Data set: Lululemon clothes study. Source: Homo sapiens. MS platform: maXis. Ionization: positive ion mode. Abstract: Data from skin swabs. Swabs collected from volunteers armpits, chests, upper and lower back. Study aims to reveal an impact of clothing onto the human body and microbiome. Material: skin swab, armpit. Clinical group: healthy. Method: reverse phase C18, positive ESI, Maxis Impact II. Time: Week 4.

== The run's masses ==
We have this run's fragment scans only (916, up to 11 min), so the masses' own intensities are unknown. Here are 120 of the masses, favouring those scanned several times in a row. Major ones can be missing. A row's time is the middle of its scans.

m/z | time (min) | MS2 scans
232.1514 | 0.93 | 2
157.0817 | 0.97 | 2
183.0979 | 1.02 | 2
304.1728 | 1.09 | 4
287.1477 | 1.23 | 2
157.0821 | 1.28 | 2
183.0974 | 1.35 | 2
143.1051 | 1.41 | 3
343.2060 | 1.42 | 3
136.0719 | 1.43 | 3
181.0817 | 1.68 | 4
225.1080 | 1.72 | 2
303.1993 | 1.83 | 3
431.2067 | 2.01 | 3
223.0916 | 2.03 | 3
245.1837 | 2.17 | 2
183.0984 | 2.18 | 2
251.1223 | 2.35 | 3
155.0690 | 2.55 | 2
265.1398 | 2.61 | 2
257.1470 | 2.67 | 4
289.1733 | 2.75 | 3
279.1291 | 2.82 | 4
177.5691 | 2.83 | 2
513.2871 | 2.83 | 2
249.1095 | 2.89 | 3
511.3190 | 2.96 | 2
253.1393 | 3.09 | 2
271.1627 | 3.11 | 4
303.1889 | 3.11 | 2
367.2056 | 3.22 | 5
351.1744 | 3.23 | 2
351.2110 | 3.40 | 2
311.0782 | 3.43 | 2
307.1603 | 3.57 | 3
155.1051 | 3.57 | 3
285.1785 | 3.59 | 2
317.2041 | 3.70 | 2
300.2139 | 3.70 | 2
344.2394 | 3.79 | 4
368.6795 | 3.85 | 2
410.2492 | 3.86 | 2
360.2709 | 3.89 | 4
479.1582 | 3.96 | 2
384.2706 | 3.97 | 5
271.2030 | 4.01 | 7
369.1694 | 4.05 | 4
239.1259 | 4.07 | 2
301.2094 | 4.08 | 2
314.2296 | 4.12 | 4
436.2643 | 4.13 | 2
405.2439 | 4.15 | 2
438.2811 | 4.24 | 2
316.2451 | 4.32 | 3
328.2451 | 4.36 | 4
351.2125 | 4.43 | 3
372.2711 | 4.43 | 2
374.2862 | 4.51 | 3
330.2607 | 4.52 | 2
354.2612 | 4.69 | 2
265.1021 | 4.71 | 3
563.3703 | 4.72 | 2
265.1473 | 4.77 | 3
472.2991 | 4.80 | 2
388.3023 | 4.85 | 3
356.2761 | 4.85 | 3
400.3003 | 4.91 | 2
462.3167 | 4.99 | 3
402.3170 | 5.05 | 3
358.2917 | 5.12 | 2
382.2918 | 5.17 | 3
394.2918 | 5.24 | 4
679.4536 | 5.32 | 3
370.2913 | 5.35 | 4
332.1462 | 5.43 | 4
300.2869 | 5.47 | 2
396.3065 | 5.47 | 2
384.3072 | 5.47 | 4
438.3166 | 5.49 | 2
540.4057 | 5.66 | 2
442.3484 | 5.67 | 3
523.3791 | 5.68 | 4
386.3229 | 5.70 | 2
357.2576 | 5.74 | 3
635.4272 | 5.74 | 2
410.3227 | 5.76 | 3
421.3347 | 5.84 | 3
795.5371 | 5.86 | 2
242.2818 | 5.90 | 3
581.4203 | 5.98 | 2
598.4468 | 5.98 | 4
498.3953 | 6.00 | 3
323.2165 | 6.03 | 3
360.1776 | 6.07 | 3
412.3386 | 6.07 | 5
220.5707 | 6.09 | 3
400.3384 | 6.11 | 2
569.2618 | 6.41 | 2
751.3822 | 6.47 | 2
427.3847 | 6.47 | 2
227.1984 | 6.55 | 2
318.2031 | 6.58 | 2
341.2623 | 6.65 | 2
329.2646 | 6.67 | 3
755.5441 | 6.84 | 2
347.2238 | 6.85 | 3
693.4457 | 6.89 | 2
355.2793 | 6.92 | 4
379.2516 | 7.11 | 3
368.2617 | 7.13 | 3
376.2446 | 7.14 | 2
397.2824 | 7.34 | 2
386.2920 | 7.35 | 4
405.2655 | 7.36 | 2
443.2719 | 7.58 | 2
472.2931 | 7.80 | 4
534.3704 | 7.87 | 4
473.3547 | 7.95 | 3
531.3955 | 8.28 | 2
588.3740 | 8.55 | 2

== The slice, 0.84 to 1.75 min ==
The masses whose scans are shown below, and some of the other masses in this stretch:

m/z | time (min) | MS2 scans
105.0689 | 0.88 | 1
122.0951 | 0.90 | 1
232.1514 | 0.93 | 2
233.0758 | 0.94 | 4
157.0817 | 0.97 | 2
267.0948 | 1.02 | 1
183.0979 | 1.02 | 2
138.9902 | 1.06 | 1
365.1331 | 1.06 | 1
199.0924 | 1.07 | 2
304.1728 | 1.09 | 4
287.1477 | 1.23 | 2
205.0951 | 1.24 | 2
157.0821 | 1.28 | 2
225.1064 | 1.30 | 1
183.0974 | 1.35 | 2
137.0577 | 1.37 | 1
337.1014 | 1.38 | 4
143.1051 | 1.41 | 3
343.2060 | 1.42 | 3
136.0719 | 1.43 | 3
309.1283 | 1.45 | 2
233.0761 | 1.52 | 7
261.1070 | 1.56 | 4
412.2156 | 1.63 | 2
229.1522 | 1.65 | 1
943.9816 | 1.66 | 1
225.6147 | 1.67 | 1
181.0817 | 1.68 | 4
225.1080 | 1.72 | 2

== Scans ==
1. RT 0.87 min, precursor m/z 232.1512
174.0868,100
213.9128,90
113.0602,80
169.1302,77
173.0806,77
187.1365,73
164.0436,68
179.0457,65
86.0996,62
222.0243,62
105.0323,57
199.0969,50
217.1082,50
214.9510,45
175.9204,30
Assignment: Best ion formula, uncertain: C11H22NO4+. This scan alone may not settle the call.

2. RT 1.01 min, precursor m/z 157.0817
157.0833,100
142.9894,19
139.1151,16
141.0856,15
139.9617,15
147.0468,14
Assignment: Best ion formula, uncertain: C6H14NaO3+. This scan alone may not settle the call.

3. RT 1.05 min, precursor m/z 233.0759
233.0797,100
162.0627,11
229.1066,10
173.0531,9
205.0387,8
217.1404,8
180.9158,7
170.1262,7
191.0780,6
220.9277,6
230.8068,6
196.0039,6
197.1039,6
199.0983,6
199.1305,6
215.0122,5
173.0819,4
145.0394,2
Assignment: Best ion formula, uncertain: C11H14NaO4+. This ion alone may not settle the call.

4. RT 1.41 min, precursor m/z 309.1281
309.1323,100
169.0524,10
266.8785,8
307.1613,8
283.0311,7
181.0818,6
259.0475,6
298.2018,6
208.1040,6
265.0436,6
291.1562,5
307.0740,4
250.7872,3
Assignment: Best ion formula, uncertain: C14H22NaO6+. This ion alone may not settle the call.

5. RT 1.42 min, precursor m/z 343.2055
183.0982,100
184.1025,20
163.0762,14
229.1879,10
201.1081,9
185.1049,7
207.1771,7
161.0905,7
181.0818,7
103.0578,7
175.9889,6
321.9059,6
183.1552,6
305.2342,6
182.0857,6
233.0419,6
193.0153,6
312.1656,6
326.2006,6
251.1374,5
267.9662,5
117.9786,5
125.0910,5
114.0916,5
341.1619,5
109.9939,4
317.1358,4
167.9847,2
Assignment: Ion formula C16H32NaO6+; adduct and structure open. This scan alone may not settle the call. Estimated probability 0.91.
Peaks:
  m/z 163.0762 C10H11O2+
  m/z 181.0818 C8H14NaO3+
  m/z 183.0982 C8H16NaO3+
  m/z 201.1081 C8H18NaO4+

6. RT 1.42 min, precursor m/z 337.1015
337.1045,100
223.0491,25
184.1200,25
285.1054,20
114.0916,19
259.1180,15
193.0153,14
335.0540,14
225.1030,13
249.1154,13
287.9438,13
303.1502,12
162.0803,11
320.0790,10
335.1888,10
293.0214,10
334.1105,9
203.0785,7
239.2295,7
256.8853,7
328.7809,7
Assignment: Best ion formula, uncertain: C18H18NaO5+. This ion alone may not settle the call. Some main peaks are unassigned, so the spectrum may be mixed.

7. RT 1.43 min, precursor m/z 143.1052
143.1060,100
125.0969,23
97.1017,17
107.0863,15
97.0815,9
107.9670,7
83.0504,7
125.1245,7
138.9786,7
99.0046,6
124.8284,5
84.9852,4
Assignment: Likely formula C8H14O2 ([M+H]+, ion C8H15O2+). Estimated probability 0.81.
Ranked candidates for C8H14O2 [M+H]+:
  CCCC1CCCC(=O)O1, p=32%
  2,6,6-trimethyl-2,3-dihydropyran-3-ol, CC1OC(C)(C)C=CC1O, p=4%
  7-methyloxocan-2-one, CC1CCCCC(=O)OC1, p=4%
  none of these, p=60%
Peaks:
  m/z 83.0504 C5H7O+ (loss of C3H8O)
  m/z 97.1017 C7H13+ (loss of CH2O2)
  m/z 107.0863 C8H11+ (loss of 2 H2O)
  m/z 125.0969 C8H13O+ (loss of H2O)
  m/z 143.1060 C8H15O2+ precursor

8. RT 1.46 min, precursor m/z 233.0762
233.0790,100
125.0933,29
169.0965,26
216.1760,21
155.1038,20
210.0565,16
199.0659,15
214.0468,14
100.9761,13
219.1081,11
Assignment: Best ion formula, uncertain: C11H14NaO4+. This scan alone may not settle the call.

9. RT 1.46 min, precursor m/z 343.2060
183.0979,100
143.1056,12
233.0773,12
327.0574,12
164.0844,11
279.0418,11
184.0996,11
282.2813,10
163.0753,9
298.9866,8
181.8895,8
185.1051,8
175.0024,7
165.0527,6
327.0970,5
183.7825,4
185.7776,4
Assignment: Ion formula C16H32NaO6+; adduct and structure open. This scan alone may not settle the call. Estimated probability 0.92.
Peaks:
  m/z 143.1056 C8H15O2+
  m/z 163.0753 C10H11O2+
  m/z 183.0979 C8H16NaO3+

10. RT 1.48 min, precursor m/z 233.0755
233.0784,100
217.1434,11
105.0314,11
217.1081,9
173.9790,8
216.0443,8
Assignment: Ion formula C11H14NaO4+; adduct and structure open. This ion alone may not settle the call.

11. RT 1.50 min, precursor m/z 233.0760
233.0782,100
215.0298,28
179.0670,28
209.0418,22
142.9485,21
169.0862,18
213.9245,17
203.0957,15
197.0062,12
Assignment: Best ion formula, uncertain: C11H14NaO4+. This scan alone may not settle the call.

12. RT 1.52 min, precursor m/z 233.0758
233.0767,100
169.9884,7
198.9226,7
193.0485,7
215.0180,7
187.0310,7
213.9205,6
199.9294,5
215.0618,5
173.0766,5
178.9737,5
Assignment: Best ion formula, uncertain: C11H14NaO4+. This ion alone may not settle the call.

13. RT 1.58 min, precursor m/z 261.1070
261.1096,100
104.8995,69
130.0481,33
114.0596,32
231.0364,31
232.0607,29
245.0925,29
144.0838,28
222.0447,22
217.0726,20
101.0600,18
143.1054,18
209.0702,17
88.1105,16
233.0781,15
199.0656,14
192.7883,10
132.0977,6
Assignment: Precursor loses C2H4 to 233.0781. By mass alone: 88.1105 C5H14N+.

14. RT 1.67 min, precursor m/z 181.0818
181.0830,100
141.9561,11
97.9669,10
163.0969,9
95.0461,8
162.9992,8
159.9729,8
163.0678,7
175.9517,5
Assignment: Ion formula C8H14NaO3+; adduct and structure open. This ion alone may not settle the call.

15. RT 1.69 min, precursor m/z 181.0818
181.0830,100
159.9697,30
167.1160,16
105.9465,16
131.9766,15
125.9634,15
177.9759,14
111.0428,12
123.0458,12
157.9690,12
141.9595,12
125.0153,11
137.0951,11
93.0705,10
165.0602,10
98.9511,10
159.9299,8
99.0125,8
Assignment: Reads as inorganic or metal-containing ion. This scan alone may not settle the call. Estimated probability 0.70.

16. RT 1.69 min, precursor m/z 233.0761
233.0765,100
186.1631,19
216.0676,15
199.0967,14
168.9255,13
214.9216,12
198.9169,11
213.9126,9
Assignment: Best ion formula, uncertain: C11H14NaO4+. This ion alone may not settle the call.

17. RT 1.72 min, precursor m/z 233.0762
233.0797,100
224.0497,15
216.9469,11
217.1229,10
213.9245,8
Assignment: Best ion formula, uncertain: C11H14NaO4+. This ion alone may not settle the call.

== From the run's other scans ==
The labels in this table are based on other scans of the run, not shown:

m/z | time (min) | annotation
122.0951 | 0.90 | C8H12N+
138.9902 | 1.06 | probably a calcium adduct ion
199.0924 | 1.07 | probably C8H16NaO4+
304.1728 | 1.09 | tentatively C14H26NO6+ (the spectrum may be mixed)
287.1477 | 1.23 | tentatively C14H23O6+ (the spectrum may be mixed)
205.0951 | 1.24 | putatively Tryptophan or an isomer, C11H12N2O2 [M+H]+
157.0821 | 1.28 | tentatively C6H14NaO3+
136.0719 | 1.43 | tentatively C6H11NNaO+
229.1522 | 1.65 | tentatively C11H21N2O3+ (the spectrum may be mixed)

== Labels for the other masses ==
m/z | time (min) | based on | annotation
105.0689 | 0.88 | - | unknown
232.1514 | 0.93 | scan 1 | tentatively C11H22NO4+
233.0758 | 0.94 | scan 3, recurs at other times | tentatively C11H14NaO4+ (perhaps background, or a peak's tail)
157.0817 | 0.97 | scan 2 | tentatively C6H14NaO3+
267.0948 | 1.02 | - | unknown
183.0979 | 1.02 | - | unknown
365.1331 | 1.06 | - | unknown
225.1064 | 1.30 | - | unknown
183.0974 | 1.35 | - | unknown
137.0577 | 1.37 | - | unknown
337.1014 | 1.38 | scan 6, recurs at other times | tentatively C18H18NaO5+ (the spectrum may be mixed) (perhaps background, or a peak's tail)
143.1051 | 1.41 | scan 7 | probably C8H14O2 [M+H]+
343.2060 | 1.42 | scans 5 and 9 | probably C16H32NaO6+
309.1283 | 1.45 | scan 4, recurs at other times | tentatively C14H22NaO6+ (perhaps background, or a peak's tail)
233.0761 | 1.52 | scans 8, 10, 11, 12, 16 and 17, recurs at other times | tentatively C11H14NaO4+ (perhaps background, or a peak's tail)
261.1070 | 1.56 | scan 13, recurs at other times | unknown (perhaps background, or a peak's tail)
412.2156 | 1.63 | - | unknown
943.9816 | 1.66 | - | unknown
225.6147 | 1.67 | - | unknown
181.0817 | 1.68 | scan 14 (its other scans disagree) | probably C8H14NaO3+
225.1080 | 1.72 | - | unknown